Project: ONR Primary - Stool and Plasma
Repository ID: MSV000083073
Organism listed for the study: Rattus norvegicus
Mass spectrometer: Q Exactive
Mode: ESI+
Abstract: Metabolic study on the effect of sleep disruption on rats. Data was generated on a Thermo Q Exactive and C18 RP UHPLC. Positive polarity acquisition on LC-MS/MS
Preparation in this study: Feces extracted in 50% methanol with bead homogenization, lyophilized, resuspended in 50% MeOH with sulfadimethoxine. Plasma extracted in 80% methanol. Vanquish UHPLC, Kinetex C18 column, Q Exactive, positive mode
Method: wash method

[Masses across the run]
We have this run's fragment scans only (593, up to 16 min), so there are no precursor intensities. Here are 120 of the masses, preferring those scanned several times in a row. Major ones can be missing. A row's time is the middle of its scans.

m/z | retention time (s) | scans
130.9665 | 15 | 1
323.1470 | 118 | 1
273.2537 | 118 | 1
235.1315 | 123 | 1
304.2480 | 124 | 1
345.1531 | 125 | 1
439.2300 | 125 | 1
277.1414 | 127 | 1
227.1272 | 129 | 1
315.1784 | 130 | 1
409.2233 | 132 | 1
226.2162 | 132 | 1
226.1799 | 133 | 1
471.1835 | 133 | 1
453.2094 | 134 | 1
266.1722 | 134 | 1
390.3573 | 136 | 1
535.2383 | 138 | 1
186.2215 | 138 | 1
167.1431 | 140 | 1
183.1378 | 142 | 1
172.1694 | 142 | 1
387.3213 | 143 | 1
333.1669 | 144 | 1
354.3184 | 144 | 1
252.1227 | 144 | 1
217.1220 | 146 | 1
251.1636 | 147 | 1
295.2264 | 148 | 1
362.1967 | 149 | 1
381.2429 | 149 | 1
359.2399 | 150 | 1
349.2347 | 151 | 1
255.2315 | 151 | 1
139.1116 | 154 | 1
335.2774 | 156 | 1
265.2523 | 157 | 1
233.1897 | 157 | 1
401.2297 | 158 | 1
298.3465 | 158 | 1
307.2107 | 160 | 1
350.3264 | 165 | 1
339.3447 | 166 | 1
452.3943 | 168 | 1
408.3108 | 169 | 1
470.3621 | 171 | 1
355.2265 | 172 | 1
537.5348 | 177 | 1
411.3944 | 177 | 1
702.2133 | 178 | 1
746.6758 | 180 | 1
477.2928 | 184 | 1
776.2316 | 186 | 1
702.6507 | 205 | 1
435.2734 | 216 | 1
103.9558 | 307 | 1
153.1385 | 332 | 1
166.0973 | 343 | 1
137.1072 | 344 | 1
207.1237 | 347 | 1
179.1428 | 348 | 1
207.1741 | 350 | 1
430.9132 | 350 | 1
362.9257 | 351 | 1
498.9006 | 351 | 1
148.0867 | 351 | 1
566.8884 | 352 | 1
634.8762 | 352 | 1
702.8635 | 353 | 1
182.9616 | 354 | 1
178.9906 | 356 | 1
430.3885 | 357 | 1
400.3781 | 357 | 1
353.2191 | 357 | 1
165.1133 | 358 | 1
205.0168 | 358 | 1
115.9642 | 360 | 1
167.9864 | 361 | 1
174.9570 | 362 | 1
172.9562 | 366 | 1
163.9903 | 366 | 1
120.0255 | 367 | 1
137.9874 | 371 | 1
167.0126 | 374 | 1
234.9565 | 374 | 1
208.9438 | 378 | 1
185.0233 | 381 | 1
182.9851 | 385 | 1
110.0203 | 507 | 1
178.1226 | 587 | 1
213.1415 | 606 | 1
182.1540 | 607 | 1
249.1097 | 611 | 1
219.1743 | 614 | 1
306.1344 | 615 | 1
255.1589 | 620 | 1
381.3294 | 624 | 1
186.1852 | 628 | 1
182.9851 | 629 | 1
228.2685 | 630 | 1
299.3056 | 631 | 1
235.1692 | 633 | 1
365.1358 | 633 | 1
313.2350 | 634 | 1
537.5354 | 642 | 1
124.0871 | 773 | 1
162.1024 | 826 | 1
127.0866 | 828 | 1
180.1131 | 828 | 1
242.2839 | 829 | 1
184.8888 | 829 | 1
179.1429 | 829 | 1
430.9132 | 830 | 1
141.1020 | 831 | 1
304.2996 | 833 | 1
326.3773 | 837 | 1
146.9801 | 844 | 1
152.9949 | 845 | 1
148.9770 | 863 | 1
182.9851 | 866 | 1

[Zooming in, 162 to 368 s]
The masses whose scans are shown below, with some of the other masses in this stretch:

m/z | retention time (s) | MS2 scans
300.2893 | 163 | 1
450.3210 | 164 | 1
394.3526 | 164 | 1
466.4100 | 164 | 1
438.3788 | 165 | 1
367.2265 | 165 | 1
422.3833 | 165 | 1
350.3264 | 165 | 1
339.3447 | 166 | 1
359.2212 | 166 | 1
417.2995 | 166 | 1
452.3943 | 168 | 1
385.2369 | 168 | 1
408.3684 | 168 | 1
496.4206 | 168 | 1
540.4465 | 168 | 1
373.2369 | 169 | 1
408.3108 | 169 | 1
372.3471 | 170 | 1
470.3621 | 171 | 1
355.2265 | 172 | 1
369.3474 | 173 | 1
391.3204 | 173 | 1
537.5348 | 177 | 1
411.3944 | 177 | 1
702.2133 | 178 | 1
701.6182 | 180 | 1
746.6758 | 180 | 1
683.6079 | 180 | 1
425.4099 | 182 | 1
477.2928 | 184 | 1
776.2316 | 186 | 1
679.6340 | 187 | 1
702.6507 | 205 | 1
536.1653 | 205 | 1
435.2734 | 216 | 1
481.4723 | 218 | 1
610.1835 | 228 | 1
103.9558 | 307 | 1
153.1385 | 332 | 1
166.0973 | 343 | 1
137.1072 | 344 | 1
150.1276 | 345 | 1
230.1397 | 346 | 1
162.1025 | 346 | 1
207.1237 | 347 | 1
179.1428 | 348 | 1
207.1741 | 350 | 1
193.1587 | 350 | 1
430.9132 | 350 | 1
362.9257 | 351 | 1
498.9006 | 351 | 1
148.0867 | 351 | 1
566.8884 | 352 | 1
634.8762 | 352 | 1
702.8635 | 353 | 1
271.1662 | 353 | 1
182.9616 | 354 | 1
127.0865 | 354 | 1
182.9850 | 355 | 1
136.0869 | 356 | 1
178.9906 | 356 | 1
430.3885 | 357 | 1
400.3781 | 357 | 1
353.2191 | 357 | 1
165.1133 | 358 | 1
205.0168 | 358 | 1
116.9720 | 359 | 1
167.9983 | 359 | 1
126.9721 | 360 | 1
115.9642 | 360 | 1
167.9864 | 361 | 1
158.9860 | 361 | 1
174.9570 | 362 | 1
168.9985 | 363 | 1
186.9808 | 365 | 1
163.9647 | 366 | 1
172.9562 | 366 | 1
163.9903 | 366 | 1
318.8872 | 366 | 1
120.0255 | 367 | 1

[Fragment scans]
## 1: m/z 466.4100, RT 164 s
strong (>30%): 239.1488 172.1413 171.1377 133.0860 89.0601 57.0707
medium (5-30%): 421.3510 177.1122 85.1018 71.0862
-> C25H56NO6+; most likely C25H52O6 as [M+NH4]+. No structure assigned.
Candidates for C25H52O6 [M+NH4]+, with the chance of each:
  0.22 CCCCCCCCCCCCCCCOCCOCCOCCOCCOCCO
  0.04 CCCCCCCCCCCCCC(C)OCCOCCOCCOCCOCCO (in silico)
  0.74 none of these

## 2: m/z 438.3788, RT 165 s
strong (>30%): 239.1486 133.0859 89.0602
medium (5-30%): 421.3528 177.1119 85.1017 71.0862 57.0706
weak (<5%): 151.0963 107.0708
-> C23H52NO6+; most likely C23H48O6 as [M+NH4]+. No structure assigned.

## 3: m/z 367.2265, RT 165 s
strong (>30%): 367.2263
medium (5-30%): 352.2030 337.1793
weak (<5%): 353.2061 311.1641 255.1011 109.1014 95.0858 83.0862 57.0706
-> Neutral losses: C4H8 to 311.1641. C24H31O3+; most likely C24H30O3 as [M+H]+. No structure assigned.

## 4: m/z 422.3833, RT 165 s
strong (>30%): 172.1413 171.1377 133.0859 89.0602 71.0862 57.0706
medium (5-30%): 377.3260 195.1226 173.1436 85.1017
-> Neutral losses: C2H7N to 377.3260. Tentatively 2-[2-[2-(2-pentadecoxyethoxy)ethoxy]ethoxy]ethanol, CCCCCCCCCCCCCCCOCCOCCOCCOCCO or a related isomer (C23H48O5, [M+NH4]+).

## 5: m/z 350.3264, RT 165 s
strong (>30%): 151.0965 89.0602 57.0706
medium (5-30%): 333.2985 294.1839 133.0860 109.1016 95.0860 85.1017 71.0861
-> Tentatively 2-[2-(2-tridecoxyethoxy)ethoxy]ethanol, CCCCCCCCCCCCCOCCOCCOCCO or a related isomer (C19H40O4, [M+NH4]+).

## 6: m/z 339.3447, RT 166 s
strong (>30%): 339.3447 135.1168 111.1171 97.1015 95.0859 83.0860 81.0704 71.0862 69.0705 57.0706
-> Tentatively the lipid FA 22:1 amide (C22H43NO, [M+H]+). The selected precursor is its M+1 isotope peak.

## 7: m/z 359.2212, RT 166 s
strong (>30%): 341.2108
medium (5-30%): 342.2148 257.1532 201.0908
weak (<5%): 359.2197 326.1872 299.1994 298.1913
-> Neutral losses: H2O to 341.2108. C22H31O4+; most likely C22H30O4 as [M+H]+. No structure assigned.

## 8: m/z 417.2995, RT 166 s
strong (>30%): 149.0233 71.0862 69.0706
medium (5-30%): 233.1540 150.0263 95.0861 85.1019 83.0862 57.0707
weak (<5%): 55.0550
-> Ion formula probably C26H41O4+.

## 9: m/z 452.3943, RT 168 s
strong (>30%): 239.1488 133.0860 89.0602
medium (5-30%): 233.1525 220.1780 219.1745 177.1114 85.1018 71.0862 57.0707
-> [M+NH4]+ of C24H50O6; probably CCCCCCCCCCCCCCOCCOCCOCCOCCOCCO or a near isomer.

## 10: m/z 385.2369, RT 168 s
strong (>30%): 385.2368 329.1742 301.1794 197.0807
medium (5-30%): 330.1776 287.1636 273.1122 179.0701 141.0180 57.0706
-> C24H33O4+; most likely C24H32O4 as [M+H]+. No structure assigned.

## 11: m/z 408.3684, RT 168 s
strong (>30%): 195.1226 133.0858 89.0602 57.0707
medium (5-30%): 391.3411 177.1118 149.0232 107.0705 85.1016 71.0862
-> Tentatively 2-[2-[2-(2-tetradecoxyethoxy)ethoxy]ethoxy]ethanol, CCCCCCCCCCCCCCOCCOCCOCCOCCO or a related isomer (C22H46O5, [M+NH4]+).

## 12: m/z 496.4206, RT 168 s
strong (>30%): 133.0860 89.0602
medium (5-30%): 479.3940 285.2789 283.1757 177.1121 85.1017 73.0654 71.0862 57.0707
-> Tentatively 3,6,9,12,15,18-Hexaoxadotriacontan-1-ol, CCCCCCCCCCCCCCOCCOCCOCCOCCOCCOCCO or a related isomer (C26H54O7, [M+NH4]+). Class: Organooxygen compounds.

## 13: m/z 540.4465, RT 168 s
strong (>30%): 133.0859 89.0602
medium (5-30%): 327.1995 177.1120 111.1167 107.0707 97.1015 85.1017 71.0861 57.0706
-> Tentatively CCCCCCCCCCCCCCOCCOCCOCCOCCOCCOCCOCCO or a related isomer (C28H58O8, [M+NH4]+).

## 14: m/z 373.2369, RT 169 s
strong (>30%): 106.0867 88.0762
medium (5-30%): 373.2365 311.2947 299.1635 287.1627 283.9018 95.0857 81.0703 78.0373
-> By mass alone: 106.0867 C4H12NO2+, 95.0857 C7H11+, 88.0762 C4H10NO+, 81.0703 C6H9+.

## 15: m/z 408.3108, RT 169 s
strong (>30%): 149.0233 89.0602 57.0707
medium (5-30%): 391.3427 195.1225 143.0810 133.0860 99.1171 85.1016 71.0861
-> Ion formula probably C24H42NO4+.
Candidates for C24H38O4 [M+NH4]+, with the chance of each:
  0.19 Diisooctyl phthalate, CC(C)CCCCCOC(=O)c1ccccc1C(=O)OCCCCCC(C)C
  0.06 Dioctyl Phthalate, CCCCCCCCOC(=O)c1ccccc1C(=O)OCCCCCCCC
  0.75 none of these

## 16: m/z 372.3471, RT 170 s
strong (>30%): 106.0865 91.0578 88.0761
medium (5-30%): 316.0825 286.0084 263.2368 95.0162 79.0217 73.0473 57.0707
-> Ion formula probably C22H46NO3+.
Candidates for C22H45NO3 [M+H]+, with the chance of each:
  0.35 N,N-bis(2-hydroxyethyl)octadecanamide, CCCCCCCCCCCCCCCCCC(=O)N(CCO)CCO
  0.65 none of these

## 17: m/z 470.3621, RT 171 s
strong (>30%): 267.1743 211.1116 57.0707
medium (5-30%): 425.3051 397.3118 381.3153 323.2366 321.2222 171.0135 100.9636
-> Neutral losses: C2H7N to 425.3051. C30H48NO3+; most likely C30H44O3 as [M+NH4]+. No structure assigned.

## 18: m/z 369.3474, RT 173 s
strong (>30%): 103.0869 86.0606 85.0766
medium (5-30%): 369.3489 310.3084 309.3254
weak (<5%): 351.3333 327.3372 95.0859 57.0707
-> C22H45N2O2+; most likely C22H44N2O2 as [M+H]+. No structure assigned.
Candidates for C22H44N2O2 [M+H]+, with the chance of each:
  0.17 CCCCCCCCCCCCCCCCCC(=O)NCCNC(C)=O (in silico)
  0.83 none of these

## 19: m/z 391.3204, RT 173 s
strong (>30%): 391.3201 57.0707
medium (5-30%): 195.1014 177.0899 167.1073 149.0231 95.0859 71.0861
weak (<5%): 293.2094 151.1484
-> The ion is C25H43O3+.
Candidates for C25H42O3 [M+H]+, with the chance of each:
  0.04 (3,5-ditert-butyl-4-hydroxyphenyl) undecanoate, CCCCCCCCCCC(=O)Oc1cc(C(C)(C)C)c(O)c(C(C)(C)C)c1
  0.04 (3,5-ditert-butyl-4-hydroxyphenyl) 9-methyldecanoate, CC(C)CCCCCCCC(=O)Oc1cc(C(C)(C)C)c(O)c(C(C)(C)C)c1
  0.04 (3,5-ditert-butyl-4-hydroxyphenyl) 2-methyldecanoate, CCCCCCCCC(C)C(=O)Oc1cc(C(C)(C)C)c(O)c(C(C)(C)C)c1
  0.88 none of these

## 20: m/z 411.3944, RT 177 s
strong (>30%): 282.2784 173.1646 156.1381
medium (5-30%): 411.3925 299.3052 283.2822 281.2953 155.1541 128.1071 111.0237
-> C25H51N2O2+; most likely C25H50N2O2 as [M+H]+. No structure assigned.
Candidates for C25H50N2O2 [M+H]+, with the chance of each:
  0.13 CCCCCCCCCCCCCCCC(=O)NCCNC(=O)CCCCCC (in silico)
  0.87 none of these

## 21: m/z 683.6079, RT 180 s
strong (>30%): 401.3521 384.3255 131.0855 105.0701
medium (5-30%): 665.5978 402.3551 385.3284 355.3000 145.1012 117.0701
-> By mass alone: 145.1012 C11H13+, 131.0855 C10H11+, 117.0701 C9H9+, 105.0701 C8H9+.

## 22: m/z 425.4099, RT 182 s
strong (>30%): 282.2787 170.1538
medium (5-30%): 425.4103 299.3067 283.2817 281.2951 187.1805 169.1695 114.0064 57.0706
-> C26H53N2O2+; most likely C26H52N2O2 as [M+H]+. No structure assigned.
Candidates for C26H52N2O2 [M+H]+, with the chance of each:
  0.20 CCCCCCCCCCCCCCCC(=O)NCCNC(=O)CCCCCCC (in silico)
  0.80 none of these

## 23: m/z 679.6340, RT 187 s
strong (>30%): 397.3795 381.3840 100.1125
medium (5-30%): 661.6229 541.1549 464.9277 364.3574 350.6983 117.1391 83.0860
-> C42H83N2O4+; most likely C42H82N2O4 as [M+H]+. No structure assigned.

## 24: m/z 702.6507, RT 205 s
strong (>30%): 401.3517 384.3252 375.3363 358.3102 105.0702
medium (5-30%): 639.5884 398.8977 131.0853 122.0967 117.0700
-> By mass alone: 122.0967 C8H12N+, 117.0700 C9H9+, 105.0702 C8H9+. Candidate ion formulas, none certain: C42H89NO4P+, score 0.13.

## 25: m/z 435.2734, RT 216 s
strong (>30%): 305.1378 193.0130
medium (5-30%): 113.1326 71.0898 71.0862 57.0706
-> C25H39O6+; most likely C25H38O6 as [M+H]+. No structure assigned.
Candidates for C25H38O6 [M+H]+, with the chance of each:
  0.10 2,5-bis(2-ethylhexoxycarbonyl)benzoic acid, CCCCC(CC)COC(=O)c1ccc(C(=O)OCC(CC)CCCC)c(C(=O)O)c1
  0.06 2,4-Di-(2-ethylhexyl) trimellitate, CCCCC(CC)COC(=O)c1ccc(C(=O)O)c(C(=O)OCC(CC)CCCC)c1
  0.06 3,4-bis(2-ethylhexoxycarbonyl)benzoic acid, CCCCC(CC)COC(=O)c1ccc(C(=O)O)cc1C(=O)OCC(CC)CCCC
  0.04 2,5-bis(octoxycarbonyl)benzoic acid, CCCCCCCCOC(=O)c1ccc(C(=O)OCCCCCCCC)c(C(=O)O)c1
  0.74 none of these

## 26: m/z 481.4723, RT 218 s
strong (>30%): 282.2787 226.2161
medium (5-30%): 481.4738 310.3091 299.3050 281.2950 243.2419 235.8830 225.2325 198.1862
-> C30H61N2O2+; most likely C30H60N2O2 as [M+H]+. No structure assigned.
Candidates for C30H60N2O2 [M+H]+, with the chance of each:
  0.18 CCCCCCCCCCCCCCCC(=O)NCCNC(=O)CCCCCCCCCCC (in silico)
  0.82 none of these

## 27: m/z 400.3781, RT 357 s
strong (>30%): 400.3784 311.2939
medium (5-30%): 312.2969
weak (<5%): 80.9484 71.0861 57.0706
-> C24H50NO3+; most likely C24H50NO3 as [M]+. No structure assigned.

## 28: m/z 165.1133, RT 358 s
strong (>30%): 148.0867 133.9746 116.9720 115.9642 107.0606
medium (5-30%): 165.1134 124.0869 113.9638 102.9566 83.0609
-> Neutral losses: NH3 to 148.0867. The ion is C8H13N4+. A better scan would help confirm this. Some main peaks are unassigned, so the spectrum may be mixed.

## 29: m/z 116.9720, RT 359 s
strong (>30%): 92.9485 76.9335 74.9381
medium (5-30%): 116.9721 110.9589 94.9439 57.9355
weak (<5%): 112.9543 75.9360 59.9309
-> Reads as inorganic or metal-containing ion.

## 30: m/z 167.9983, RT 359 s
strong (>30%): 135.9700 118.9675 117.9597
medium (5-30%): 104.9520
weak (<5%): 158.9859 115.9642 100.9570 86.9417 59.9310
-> Reads as inorganic or metal-containing ion.

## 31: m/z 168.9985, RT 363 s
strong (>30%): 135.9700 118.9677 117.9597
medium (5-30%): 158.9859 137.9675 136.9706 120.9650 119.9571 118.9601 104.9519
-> Reads as inorganic or metal-containing ion.

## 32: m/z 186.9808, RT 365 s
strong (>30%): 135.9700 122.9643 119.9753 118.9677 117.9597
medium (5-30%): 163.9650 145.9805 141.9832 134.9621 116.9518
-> Reads as inorganic or metal-containing ion.

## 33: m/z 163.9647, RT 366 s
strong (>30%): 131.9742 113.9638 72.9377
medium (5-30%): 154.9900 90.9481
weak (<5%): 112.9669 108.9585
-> Reads as inorganic or metal-containing ion.

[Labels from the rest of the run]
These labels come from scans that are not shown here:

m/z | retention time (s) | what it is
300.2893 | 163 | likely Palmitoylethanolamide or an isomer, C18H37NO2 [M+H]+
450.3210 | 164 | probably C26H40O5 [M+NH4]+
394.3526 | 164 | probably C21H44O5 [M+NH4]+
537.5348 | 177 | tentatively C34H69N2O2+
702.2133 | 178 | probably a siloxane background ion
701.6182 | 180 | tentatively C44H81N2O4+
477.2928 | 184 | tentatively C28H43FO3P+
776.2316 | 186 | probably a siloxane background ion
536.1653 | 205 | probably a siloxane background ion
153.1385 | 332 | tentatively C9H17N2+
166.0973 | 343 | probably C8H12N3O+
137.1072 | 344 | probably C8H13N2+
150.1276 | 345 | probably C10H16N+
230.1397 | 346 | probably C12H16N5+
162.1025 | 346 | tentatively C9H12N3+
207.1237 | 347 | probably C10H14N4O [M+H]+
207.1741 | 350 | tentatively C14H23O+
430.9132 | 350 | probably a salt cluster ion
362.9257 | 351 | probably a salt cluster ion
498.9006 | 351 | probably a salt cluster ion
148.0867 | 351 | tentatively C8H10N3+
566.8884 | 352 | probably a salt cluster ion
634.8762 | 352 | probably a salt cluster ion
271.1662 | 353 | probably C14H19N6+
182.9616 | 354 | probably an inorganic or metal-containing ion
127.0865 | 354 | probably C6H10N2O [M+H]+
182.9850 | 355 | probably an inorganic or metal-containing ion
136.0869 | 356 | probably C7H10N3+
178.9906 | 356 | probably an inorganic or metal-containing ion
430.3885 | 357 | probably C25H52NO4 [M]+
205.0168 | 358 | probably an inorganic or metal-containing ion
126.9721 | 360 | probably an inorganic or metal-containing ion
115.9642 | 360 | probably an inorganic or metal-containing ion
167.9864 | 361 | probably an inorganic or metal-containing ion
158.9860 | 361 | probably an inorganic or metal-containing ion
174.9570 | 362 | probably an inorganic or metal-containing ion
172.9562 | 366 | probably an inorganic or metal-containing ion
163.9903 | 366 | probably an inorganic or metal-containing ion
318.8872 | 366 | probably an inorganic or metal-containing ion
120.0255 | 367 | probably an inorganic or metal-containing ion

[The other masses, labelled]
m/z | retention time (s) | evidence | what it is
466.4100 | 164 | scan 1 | probably C25H52O6 [M+NH4]+
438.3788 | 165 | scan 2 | probably C23H48O6 [M+NH4]+
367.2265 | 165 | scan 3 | probably C24H30O3 [M+H]+
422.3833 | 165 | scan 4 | tentatively 2-[2-[2-(2-pentadecoxyethoxy)ethoxy]ethoxy]ethanol or an isomer, C23H48O5 [M+NH4]+, usually a lab contaminant
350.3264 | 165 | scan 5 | tentatively 2-[2-(2-tridecoxyethoxy)ethoxy]ethanol or an isomer, C19H40O4 [M+NH4]+, usually a lab contaminant
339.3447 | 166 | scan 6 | perhaps an isotope peak of C22H44NO+
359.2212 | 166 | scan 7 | probably C22H30O4 [M+H]+
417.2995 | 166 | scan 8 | tentatively C26H41O4+
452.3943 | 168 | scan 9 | likely CCCCCCCCCCCCCCOCCOCCOCCOCCOCCO or an isomer, C24H50O6 [M+NH4]+, usually a lab contaminant
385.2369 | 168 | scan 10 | probably C24H32O4 [M+H]+
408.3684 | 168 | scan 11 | tentatively 2-[2-[2-(2-tetradecoxyethoxy)ethoxy]ethoxy]ethanol or an isomer, C22H46O5 [M+NH4]+, usually a lab contaminant
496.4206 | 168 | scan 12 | tentatively 3,6,9,12,15,18-Hexaoxadotriacontan-1-ol or an isomer, C26H54O7 [M+NH4]+, usually a lab contaminant
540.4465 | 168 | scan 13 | tentatively CCCCCCCCCCCCCCOCCOCCOCCOCCOCCOCCOCCO or an isomer, C28H58O8 [M+NH4]+, usually a lab contaminant
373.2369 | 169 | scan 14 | unlabelled
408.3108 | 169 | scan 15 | tentatively C24H42NO4+
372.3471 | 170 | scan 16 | tentatively C22H46NO3+
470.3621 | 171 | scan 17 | probably C30H44O3 [M+NH4]+
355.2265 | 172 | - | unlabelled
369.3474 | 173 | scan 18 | probably C22H44N2O2 [M+H]+
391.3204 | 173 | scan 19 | C25H43O3+
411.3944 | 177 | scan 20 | probably C25H50N2O2 [M+H]+
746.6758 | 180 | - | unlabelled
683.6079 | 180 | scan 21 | unlabelled
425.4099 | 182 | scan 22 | probably C26H52N2O2 [M+H]+
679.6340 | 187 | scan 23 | probably C42H82N2O4 [M+H]+
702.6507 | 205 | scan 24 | unlabelled
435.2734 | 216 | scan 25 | probably C25H38O6 [M+H]+
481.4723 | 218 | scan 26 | probably C30H60N2O2 [M+H]+
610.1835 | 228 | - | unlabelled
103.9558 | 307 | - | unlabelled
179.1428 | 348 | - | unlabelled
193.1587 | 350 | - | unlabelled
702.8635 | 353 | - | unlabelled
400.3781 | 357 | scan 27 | probably C24H50NO3 [M]+
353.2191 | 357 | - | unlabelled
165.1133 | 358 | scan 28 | probably C8H13N4+ (the spectrum may be mixed)
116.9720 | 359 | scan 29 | probably an inorganic or metal-containing ion
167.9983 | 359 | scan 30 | probably an inorganic or metal-containing ion
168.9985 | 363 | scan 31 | probably an inorganic or metal-containing ion
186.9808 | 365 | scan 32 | probably an inorganic or metal-containing ion
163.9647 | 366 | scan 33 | probably an inorganic or metal-containing ion